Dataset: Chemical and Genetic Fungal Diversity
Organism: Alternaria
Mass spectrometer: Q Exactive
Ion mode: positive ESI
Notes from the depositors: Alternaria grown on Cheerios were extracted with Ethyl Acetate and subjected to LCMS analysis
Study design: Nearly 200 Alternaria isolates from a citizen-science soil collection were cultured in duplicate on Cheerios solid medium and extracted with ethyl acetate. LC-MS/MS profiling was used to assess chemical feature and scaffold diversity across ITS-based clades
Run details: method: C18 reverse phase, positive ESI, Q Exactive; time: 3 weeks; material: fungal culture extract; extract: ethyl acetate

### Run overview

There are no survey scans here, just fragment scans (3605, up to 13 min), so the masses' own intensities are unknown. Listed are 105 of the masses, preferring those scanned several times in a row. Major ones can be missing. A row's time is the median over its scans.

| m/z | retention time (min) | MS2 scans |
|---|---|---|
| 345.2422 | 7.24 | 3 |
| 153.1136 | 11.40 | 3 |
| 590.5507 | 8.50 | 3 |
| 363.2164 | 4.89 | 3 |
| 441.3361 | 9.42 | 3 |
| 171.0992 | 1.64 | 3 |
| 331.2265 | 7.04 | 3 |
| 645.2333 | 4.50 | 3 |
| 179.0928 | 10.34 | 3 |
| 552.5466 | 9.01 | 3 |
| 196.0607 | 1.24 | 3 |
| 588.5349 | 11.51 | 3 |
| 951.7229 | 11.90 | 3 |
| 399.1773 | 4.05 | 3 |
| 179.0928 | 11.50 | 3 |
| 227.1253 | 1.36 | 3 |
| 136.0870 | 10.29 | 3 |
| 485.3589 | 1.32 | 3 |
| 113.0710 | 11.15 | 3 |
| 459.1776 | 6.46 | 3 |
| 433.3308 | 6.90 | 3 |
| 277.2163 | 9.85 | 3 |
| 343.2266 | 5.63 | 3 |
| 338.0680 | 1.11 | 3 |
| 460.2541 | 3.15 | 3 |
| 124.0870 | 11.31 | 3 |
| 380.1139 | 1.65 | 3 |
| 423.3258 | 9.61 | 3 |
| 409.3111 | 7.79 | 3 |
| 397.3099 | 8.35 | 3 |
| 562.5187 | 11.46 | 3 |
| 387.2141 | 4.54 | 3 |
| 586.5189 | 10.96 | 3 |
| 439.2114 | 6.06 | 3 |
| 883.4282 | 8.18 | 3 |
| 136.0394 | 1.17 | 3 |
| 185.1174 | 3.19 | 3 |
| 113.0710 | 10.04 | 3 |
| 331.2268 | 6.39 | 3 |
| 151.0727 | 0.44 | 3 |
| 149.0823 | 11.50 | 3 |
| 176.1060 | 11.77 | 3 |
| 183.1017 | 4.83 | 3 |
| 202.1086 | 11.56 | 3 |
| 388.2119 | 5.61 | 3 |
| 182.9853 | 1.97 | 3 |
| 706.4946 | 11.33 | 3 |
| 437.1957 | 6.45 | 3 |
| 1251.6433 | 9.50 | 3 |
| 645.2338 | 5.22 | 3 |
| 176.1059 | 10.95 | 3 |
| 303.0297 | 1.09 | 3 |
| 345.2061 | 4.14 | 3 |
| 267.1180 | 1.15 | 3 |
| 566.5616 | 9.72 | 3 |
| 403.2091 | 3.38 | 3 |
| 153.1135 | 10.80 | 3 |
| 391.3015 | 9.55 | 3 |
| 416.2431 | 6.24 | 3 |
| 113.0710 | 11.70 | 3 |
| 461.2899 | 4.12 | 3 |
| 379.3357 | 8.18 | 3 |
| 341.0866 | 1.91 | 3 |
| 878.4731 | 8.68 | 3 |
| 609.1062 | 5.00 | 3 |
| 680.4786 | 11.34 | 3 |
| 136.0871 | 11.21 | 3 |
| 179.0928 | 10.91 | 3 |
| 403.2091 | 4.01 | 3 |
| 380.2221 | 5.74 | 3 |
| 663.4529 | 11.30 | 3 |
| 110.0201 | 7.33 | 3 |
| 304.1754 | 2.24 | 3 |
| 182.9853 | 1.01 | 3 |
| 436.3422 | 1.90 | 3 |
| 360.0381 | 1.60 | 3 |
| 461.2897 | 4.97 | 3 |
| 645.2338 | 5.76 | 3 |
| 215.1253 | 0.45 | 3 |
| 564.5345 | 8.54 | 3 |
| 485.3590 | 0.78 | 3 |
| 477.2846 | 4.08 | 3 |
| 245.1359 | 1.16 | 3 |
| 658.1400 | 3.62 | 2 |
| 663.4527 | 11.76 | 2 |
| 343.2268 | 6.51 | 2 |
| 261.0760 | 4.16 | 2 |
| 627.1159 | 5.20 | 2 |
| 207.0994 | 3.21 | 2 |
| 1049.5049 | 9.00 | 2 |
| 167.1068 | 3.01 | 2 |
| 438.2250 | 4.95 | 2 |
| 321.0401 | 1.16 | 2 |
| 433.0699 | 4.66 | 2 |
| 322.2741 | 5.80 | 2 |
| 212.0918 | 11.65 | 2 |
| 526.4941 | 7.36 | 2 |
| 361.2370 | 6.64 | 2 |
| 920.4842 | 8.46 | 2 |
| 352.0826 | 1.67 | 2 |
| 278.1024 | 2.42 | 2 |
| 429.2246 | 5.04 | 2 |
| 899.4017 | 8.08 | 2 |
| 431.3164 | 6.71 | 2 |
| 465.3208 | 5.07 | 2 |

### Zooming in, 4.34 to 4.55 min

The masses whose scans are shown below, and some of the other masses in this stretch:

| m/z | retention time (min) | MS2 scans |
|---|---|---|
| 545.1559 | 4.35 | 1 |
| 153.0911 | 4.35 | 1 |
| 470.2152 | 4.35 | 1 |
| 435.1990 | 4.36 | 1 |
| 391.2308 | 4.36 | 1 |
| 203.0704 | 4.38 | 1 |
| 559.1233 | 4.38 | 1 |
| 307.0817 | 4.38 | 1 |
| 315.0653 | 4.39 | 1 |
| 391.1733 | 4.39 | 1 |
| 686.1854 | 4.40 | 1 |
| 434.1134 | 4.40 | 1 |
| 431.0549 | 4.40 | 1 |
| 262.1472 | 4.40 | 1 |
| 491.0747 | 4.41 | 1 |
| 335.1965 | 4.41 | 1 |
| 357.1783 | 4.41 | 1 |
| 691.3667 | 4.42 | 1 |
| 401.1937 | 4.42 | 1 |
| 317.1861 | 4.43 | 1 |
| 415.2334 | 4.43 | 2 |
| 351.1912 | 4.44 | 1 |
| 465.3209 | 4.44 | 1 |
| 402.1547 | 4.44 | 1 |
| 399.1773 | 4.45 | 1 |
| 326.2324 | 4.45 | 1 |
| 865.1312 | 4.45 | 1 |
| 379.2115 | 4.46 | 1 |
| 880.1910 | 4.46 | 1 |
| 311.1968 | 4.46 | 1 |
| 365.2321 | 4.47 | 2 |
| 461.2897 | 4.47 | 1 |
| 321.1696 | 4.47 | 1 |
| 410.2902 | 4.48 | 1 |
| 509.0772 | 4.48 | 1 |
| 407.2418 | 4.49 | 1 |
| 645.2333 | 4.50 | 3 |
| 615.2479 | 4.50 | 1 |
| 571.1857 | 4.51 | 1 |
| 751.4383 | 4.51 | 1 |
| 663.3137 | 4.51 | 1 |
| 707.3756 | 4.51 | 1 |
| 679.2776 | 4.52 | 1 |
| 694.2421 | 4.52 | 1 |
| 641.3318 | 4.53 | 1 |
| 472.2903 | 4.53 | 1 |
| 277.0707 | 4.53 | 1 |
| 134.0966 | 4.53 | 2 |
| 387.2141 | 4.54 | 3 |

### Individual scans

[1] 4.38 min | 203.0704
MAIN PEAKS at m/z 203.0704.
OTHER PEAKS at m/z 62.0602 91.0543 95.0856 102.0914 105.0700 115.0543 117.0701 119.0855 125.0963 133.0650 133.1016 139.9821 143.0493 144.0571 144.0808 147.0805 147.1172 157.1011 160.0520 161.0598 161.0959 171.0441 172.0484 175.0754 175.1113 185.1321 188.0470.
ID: Composition C12H11O3+; not identified further. Estimated probability 1.00.
Peaks: m/z 203.0704 precursor; m/z 188.0470 C11H8O3+•; m/z 175.0754 C11H11O2+; m/z 171.0441 C11H7O2+; m/z 161.0598 C10H9O2+; m/z 160.0520 C10H8O2+•; m/z 147.0805 C10H11O+; m/z 143.0493 C10H7O+; m/z 133.0650 C9H9O+; m/z 119.0855 C9H11+; m/z 117.0701 C9H9+; m/z 115.0543 C9H7+; m/z 105.0700 C8H9+; m/z 91.0543 C7H7+

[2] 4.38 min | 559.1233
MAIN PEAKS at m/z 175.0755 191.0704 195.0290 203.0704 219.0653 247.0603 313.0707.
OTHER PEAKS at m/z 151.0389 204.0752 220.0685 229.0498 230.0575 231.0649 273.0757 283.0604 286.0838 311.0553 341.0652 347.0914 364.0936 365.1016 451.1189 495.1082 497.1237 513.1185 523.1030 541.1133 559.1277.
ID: Ion C30H23O11+, likely [M+H]+ of C30H22O11; structure open. Estimated probability 0.89.
Peaks: m/z 559.1277 precursor; m/z 541.1133 C30H21O10+; m/z 523.1030 C30H19O9+; m/z 513.1185 C29H21O9+; m/z 497.1237 C29H21O8+; m/z 495.1082 C29H19O8+; m/z 451.1189 C28H19O6+; m/z 365.1016 C21H17O6+; m/z 347.0914 C21H15O5+; m/z 341.0652 C18H13O7+; m/z 313.0707 C17H13O6+; m/z 311.0553 C17H11O6+; m/z 283.0604 C16H11O5+; m/z 273.0757 C15H13O5+; m/z 247.0603 C13H11O5+; m/z 231.0649 C13H11O4+; m/z 230.0575 C13H10O4+•; m/z 229.0498 C13H9O4+; m/z 219.0653 C12H11O4+; m/z 203.0704 C12H11O3+; m/z 195.0290 C9H7O5+; m/z 191.0704 C11H11O3+; m/z 175.0755 C11H11O2+; m/z 151.0389 C8H7O3+

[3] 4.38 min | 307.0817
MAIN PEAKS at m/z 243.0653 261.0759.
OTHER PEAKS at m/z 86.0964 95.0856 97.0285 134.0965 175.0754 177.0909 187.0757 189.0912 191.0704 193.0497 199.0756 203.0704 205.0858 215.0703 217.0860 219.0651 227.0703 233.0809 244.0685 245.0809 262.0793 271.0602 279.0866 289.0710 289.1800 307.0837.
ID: Composition C15H15O7+; not identified further. Estimated probability 1.00.
Peaks: m/z 307.0837 precursor; m/z 289.0710 C15H13O6+; m/z 279.0866 C14H15O6+; m/z 271.0602 C15H11O5+; m/z 261.0759 C14H13O5+; m/z 245.0809 C14H13O4+; m/z 243.0653 C14H11O4+; m/z 233.0809 C13H13O4+; m/z 219.0651 C12H11O4+; m/z 217.0860 C13H13O3+; m/z 215.0703 C13H11O3+; m/z 205.0858 C12H13O3+; m/z 203.0704 C12H11O3+; m/z 193.0497 C10H9O4+; m/z 189.0912 C12H13O2+; m/z 187.0757 C12H11O2+; m/z 175.0754 C11H11O2+

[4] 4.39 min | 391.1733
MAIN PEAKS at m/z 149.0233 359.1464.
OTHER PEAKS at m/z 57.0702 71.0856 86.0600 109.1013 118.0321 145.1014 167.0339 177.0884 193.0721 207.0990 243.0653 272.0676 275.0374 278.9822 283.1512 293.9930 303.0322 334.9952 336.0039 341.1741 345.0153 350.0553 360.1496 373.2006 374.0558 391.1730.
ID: Ion C19H28NaO7+, likely [M+Na]+ of C19H28O7; structure open. Estimated probability 0.90.
Peaks: m/z 391.1730 precursor; m/z 359.1464 C18H24NaO6+; m/z 283.1512 C13H24NaO5+; m/z 207.0990 C10H16NaO3+; m/z 177.0884 C9H14NaO2+; m/z 167.0339 C8H7O4+; m/z 149.0233 C8H5O3+; m/z 71.0856 C5H11+; m/z 57.0702 C4H9+

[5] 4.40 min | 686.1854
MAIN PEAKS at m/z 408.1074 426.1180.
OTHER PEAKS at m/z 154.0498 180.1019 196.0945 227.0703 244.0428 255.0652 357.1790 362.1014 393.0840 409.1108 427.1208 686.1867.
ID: Ranked ion formulas (unconfirmed): C29H37NO16P+, score 0.41; C36H32NO13+, score 0.09. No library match.

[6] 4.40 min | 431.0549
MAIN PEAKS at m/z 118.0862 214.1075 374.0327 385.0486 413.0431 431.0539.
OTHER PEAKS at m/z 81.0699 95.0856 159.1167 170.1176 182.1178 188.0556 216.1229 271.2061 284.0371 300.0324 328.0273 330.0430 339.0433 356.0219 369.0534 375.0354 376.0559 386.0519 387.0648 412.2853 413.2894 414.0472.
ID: Mass differences fit CO2 to 387.0648, CH2O2 to 385.0486, C2H5NO2 to 356.0219. Low-mass fragments fit 170.1176 C9H16NO2+, 159.1167 C12H15+, 118.0862 C5H12NO2+, 95.0856 C7H11+, 81.0699 C6H9+. Ranked ion formulas (unconfirmed): C13H16N2NaO13+, score 0.13. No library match.

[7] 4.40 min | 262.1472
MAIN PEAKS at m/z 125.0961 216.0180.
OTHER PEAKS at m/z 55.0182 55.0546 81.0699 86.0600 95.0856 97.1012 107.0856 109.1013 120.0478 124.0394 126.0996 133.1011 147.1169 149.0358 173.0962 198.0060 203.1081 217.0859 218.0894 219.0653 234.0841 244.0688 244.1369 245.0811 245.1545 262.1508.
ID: Ion C12H24NO3S+, likely [M+H]+ of C12H23NO3S; structure open. Estimated probability 0.95. Class: Fatty Acyls.
Peaks: m/z 244.1369 C12H22NO2S+; m/z 147.1169 C11H15+; m/z 133.1011 C10H13+; m/z 125.0961 C8H13O+; m/z 124.0394 C6H6NO2+; m/z 120.0478 C4H10NOS+; m/z 109.1013 C8H13+; m/z 107.0856 C8H11+; m/z 97.1012 C7H13+; m/z 95.0856 C7H11+; m/z 86.0600 C4H8NO+; m/z 81.0699 C6H9+; m/z 55.0546 C4H7+; m/z 55.0182 C3H3O+

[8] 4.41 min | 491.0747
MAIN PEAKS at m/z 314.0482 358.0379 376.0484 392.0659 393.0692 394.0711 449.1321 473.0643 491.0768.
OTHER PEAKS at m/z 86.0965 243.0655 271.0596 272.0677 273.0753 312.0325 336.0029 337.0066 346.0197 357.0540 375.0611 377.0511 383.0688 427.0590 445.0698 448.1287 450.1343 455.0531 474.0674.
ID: Mass differences fit H2O to 473.0643. Low-mass fragments fit 86.0965 C5H12N+. Formula: undetermined. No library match.

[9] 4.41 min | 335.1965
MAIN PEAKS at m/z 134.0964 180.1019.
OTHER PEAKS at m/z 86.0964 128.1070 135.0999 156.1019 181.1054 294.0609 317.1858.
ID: Ion C18H27N2O4+, likely [M+H]+ of C18H26N2O4; structure open. Estimated probability 1.00. Class: Carboxylic acids and derivatives.
Structure candidates for C18H26N2O4 [M+H]+, most likely first: Simplicilliumtide H, CCC(C)C(NC(C)=O)C(=O)N(C)C(Cc1ccccc1)C(=O)O: 0.24; CC(=O)NC(CC(C)C)C(=O)N(C)C(Cc1ccccc1)C(=O)O (in silico): 0.06; none of these: 0.70
Peaks: m/z 180.1019 C10H14NO2+; m/z 134.0964 C9H12N+; m/z 128.1070 C7H14NO+; m/z 86.0964 C5H12N+

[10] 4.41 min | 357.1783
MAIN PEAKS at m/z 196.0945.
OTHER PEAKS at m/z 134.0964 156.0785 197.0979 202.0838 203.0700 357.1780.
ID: Elutes with scan 9, and the two masses fit one molecule, C18H26N2O4, as [M+H]+ there and [M+Na]+ here. So this ion is probably C18H26N2NaO4+.
Structure candidates for C18H26N2O4 [M+Na]+, most likely first: Simplicilliumtide H, CCC(C)C(NC(C)=O)C(=O)N(C)C(Cc1ccccc1)C(=O)O: 0.28; CC(=O)NC(CC(C)C)C(=O)N(C)C(Cc1ccccc1)C(=O)O (in silico): 0.10; CC(NC(=O)C(C)(C)C)C(=O)N(C)C(Cc1ccccc1)C(=O)O: 0.06; none of these: 0.56
Peaks: m/z 357.1780 precursor; m/z 202.0838 C10H13NNaO2+; m/z 196.0945 C8H15NNaO3+

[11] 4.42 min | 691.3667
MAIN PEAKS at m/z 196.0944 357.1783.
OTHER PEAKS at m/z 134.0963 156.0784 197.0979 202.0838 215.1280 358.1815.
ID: Elutes with scan 9, and together they fit one molecule, C18H26N2O4, as [M+H]+ there and [2M+Na]+ here. That would make the ion C36H52N4NaO8+.
Peaks: m/z 357.1783 C18H26N2NaO4+; m/z 202.0838 C10H13NNaO2+; m/z 196.0944 C8H15NNaO3+

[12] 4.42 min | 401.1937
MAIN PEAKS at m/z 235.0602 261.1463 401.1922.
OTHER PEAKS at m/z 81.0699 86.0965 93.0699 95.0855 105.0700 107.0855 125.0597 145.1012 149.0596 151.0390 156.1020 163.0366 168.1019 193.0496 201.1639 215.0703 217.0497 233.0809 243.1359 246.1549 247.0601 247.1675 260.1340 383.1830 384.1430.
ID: Ion C21H30NaO6+, likely [M+Na]+ of C21H30O6; structure open. Estimated probability 0.96.
Peaks: m/z 401.1922 precursor; m/z 383.1830 C21H28NaO5+; m/z 261.1463 C14H22NaO3+; m/z 247.1675 C14H24NaO2+; m/z 247.0601 C13H11O5+; m/z 243.1359 C14H20NaO2+; m/z 235.0602 C12H11O5+; m/z 233.0809 C13H13O4+; m/z 217.0497 C12H9O4+; m/z 215.0703 C13H11O3+; m/z 201.1639 C15H21+; m/z 193.0496 C10H9O4+; m/z 163.0366 C7H8NaO3+; m/z 151.0390 C8H7O3+; m/z 145.1012 C11H13+; m/z 107.0855 C8H11+; m/z 105.0700 C8H9+; m/z 95.0855 C7H11+; m/z 81.0699 C6H9+

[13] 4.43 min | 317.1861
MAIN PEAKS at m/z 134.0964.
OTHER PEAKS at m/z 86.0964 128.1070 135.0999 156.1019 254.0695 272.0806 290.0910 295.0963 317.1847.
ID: Elutes with scan 9, and together they fit one molecule, C18H26N2O4, as [M+H]+ there and [M+H-H2O]+ here. That would make the ion C18H25N2O3+.
Structure candidates for C18H26N2O4 [M+H-H2O]+, most likely first: Simplicilliumtide H, CCC(C)C(NC(C)=O)C(=O)N(C)C(Cc1ccccc1)C(=O)O: 0.34; CC(=O)NC(CC(C)C)C(=O)N(C)C(Cc1ccccc1)C(=O)O (in silico): 0.06; none of these: 0.60
Peaks: m/z 317.1847 precursor; m/z 134.0964 C9H12N+; m/z 128.1070 C7H14NO+; m/z 86.0964 C5H12N+

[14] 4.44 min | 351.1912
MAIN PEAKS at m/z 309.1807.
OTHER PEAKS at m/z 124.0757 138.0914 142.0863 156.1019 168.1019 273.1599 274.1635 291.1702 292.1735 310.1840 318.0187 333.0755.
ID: Mass differences fit C2H2O to 309.1807, C2H4O2 to 291.1702. Ranked ion formulas (unconfirmed): C18H27N2O5+, score 0.81. If right, neutral C18H26N2O5, [M+H]+. If C18H27N2O5+: fragment formulas: 309.1807 C16H25N2O4+, 291.1702 C16H23N2O3+, 273.1599 C16H21N2O2+, 156.1019 C8H14NO2+, 142.0863 C7H12NO2+. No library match.

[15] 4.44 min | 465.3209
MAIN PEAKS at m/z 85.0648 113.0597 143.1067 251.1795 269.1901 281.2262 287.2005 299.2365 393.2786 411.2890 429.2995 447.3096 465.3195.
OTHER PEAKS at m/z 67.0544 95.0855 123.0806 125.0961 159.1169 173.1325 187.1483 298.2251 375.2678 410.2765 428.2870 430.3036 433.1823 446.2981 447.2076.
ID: Composition C27H45O6+; not identified further. Estimated probability 0.99.
Peaks: m/z 465.3195 precursor; m/z 447.3096 C27H43O5+; m/z 429.2995 C27H41O4+; m/z 411.2890 C27H39O3+; m/z 393.2786 C27H37O2+; m/z 375.2678 C27H35O+; m/z 299.2365 C21H31O+; m/z 287.2005 C19H27O2+; m/z 251.1795 C19H23+; m/z 187.1483 C14H19+; m/z 173.1325 C13H17+; m/z 159.1169 C12H15+; m/z 143.1067 C8H15O2+; m/z 125.0961 C8H13O+; m/z 123.0806 C8H11O+; m/z 113.0597 C6H9O2+; m/z 95.0855 C7H11+; m/z 85.0648 C5H9O+; m/z 67.0544 C5H7+

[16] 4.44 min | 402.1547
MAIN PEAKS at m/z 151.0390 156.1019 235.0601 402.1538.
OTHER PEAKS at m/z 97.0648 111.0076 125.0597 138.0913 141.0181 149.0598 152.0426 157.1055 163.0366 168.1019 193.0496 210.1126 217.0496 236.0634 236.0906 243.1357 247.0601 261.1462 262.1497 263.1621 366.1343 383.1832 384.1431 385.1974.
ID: Ion C21H24NO7+, likely [M+H]+ of C21H23NO7; structure open. Estimated probability 0.88.
Peaks: m/z 402.1538 precursor; m/z 384.1431 C21H22NO6+; m/z 247.0601 C13H11O5+; m/z 235.0601 C12H11O5+; m/z 217.0496 C12H9O4+; m/z 193.0496 C10H9O4+; m/z 168.1019 C9H14NO2+; m/z 156.1019 C8H14NO2+; m/z 151.0390 C8H7O3+

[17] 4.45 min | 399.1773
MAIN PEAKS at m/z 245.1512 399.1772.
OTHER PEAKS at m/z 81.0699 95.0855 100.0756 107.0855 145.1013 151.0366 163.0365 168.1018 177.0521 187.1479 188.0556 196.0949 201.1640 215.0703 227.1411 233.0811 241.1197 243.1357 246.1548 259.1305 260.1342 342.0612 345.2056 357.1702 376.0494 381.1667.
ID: Best ion formula, uncertain: C21H28NaO6+. May be an in-source fragment. Estimated probability 0.65.
Peaks: m/z 399.1772 precursor; m/z 381.1667 C21H26NaO5+; m/z 357.1702 C21H25O5+; m/z 259.1305 C14H20NaO3+; m/z 245.1512 C14H22NaO2+; m/z 243.1357 C14H20NaO2+; m/z 241.1197 C14H18NaO2+; m/z 233.0811 C13H13O4+; m/z 227.1411 C14H20NaO+; m/z 215.0703 C13H11O3+; m/z 201.1640 C15H21+; m/z 177.0521 C8H10NaO3+; m/z 163.0365 C7H8NaO3+; m/z 151.0366 C6H8NaO3+; m/z 145.1013 C11H13+; m/z 107.0855 C8H11+; m/z 81.0699 C6H9+

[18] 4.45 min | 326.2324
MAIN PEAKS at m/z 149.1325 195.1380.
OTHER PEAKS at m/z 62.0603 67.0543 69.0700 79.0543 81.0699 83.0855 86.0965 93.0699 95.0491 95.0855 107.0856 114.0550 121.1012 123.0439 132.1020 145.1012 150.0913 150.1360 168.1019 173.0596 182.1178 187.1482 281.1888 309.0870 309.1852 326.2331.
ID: Ion C18H32NO4+, likely [M+H]+ of C18H31NO4; structure open. Estimated probability 0.84.
Structure candidates for C18H31NO4 [M+H]+, most likely first: N-<9,10-dihydrojasmonoyl>-(S)-isoleucine, CCCCCC1C(=O)CCC1CC(=O)NC(C(=O)O)C(C)CC: 0.18; none of these: 0.82
Peaks: m/z 326.2331 precursor; m/z 195.1380 C12H19O2+; m/z 173.0596 C11H9O2+; m/z 168.1019 C9H14NO2+; m/z 150.0913 C9H12NO+; m/z 149.1325 C11H17+; m/z 145.1012 C11H13+; m/z 132.1020 C6H14NO2+; m/z 121.1012 C9H13+; m/z 107.0856 C8H11+; m/z 95.0855 C7H11+; m/z 93.0699 C7H9+; m/z 86.0965 C5H12N+; m/z 83.0855 C6H11+; m/z 81.0699 C6H9+; m/z 79.0543 C6H7+; m/z 62.0603 C2H8NO+

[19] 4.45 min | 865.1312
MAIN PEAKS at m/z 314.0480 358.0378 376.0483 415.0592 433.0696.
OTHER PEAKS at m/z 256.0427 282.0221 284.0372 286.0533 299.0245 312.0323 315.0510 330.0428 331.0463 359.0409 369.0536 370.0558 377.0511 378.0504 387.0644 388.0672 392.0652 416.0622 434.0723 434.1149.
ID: Best ion formula, uncertain: C38H33N4O16S2+. Estimated probability 0.83. Class: Carboxylic acids and derivatives.

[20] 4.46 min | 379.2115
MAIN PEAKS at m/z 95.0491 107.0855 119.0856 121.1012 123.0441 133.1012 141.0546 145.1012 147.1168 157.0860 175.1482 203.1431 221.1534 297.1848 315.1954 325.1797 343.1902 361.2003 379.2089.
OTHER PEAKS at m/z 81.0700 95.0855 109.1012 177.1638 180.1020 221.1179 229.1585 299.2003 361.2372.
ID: Appears at about the same time as scan 12, and the two masses fit one molecule, C21H30O6, as [M+Na]+ there and [M+H]+ here. The ion is then C21H31O6+.
Peaks: m/z 379.2089 precursor; m/z 361.2003 C21H29O5+; m/z 343.1902 C21H27O4+; m/z 325.1797 C21H25O3+; m/z 315.1954 C20H27O3+; m/z 299.2003 C20H27O2+; m/z 297.1848 C20H25O2+; m/z 229.1585 C16H21O+; m/z 221.1534 C14H21O2+; m/z 221.1179 C13H17O3+; m/z 203.1431 C14H19O+; m/z 177.1638 C13H21+; m/z 175.1482 C13H19+; m/z 157.0860 C8H13O3+; m/z 147.1168 C11H15+; m/z 145.1012 C11H13+; m/z 141.0546 C7H9O3+; m/z 133.1012 C10H13+; m/z 123.0441 C7H7O2+; m/z 121.1012 C9H13+; m/z 119.0856 C9H11+; m/z 109.1012 C8H13+; m/z 107.0855 C8H11+; m/z 95.0855 C7H11+; m/z 95.0491 C6H7O+; m/z 81.0700 C6H9+

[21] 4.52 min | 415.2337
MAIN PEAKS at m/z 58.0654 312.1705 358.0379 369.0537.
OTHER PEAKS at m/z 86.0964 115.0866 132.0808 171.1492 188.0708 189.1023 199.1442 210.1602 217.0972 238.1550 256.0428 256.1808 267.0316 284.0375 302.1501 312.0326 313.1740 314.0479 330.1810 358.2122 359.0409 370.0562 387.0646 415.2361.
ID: Likely Tentoxin, CC(C)CC1NC(=O)C(C)N(C)C(=O)CNC(=O)C(=Cc2ccccc2)N(C)C1=O or a close isomer (C22H30N4O4, [M+H]+). Estimated probability 0.79. Class: Carboxylic acids and derivatives.
Peaks: m/z 415.2361 precursor; m/z 358.2122 C20H28N3O3+; m/z 330.1810 C18H24N3O3+; m/z 312.1705 C18H22N3O2+; m/z 302.1501 C16H20N3O3+; m/z 256.1808 C16H22N3+; m/z 238.1550 C12H20N3O2+; m/z 217.0972 C12H13N2O2+; m/z 210.1602 C11H20N3O+; m/z 199.1442 C10H19N2O2+; m/z 189.1023 C11H13N2O+; m/z 188.0708 C11H10NO2+; m/z 171.1492 C9H19N2O+; m/z 132.0808 C9H10N+; m/z 115.0866 C5H11N2O+; m/z 86.0964 C5H12N+; m/z 58.0654 C3H8N+

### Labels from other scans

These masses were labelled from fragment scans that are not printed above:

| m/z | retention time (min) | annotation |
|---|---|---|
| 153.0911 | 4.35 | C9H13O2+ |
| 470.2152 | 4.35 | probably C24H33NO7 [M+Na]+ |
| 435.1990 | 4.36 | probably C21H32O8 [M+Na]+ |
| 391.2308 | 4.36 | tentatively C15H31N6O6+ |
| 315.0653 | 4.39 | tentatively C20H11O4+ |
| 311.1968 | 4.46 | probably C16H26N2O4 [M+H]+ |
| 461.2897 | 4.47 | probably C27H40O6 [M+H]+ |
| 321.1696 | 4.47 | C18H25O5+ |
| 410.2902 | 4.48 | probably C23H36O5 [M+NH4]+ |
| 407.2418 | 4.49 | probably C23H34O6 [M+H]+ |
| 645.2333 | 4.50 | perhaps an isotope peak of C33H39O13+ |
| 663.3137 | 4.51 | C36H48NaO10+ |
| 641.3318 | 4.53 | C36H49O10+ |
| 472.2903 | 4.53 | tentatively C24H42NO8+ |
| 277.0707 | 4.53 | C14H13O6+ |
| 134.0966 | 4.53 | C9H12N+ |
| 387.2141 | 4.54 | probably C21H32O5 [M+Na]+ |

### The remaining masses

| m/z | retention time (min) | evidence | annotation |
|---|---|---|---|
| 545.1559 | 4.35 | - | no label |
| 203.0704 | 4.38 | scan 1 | C12H11O3+ |
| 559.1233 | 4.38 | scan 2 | probably C30H22O11 [M+H]+ |
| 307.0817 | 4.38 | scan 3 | C15H15O7+ |
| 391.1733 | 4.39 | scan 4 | probably C19H28O7 [M+Na]+ |
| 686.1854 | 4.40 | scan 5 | no label |
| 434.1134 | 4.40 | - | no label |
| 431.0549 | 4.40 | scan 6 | no label |
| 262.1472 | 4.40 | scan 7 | probably C12H23NO3S [M+H]+ |
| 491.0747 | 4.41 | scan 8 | no label |
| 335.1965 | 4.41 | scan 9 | probably C18H26N2O4 [M+H]+ |
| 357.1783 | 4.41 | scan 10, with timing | probably [M+Na]+ of the molecule that gives 335.1965 (C18H26N2O4) |
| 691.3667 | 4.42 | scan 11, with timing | probably [2M+Na]+ of the molecule that gives 335.1965 (C18H26N2O4) |
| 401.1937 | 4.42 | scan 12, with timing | probably [M+Na]+ of the molecule that gives 379.2115 (C21H30O6) |
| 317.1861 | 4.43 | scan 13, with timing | probably [M+H-H2O]+ of the molecule that gives 335.1965 (C18H26N2O4) |
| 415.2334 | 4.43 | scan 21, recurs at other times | likely Tentoxin or an isomer, C22H30N4O4 [M+H]+ (perhaps background, or a peak's tail) |
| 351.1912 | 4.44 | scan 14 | no label |
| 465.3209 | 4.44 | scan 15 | C27H45O6+ |
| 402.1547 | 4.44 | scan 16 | probably C21H23NO7 [M+H]+ |
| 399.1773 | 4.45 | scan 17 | tentatively C21H28NaO6+ |
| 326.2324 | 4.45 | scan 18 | probably C18H31NO4 [M+H]+ |
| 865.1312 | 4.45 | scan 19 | tentatively C38H33N4O16S2+ |
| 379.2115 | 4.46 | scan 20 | probably C21H30O6 [M+H]+ |
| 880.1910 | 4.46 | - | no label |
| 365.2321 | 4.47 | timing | probably [M+H]+ of the molecule that gives 387.2141 (C21H32O5) |
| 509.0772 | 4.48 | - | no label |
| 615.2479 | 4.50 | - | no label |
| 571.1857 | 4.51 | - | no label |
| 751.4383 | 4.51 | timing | probably [2M+Na]+ of the molecule that gives 387.2141 (C21H32O5) |
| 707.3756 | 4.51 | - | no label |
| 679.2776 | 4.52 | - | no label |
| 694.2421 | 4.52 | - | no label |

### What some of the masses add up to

- At 4.41 min, 4 masses probably come from one molecule, C18H26N2O4: 335.1965 [M+H]+, 357.1783 [M+Na]+, 317.1861 [M+H-H2O]+ and 691.3667 [2M+Na]+.
- At 4.46 min, 2 masses probably come from one molecule, C21H30O6: 379.2115 [M+H]+ and 401.1937 [M+Na]+.
- At 4.54 min, 3 masses probably come from one molecule, C21H32O5: 387.2141 [M+Na]+, 365.2321 [M+H]+ and 751.4383 [2M+Na]+.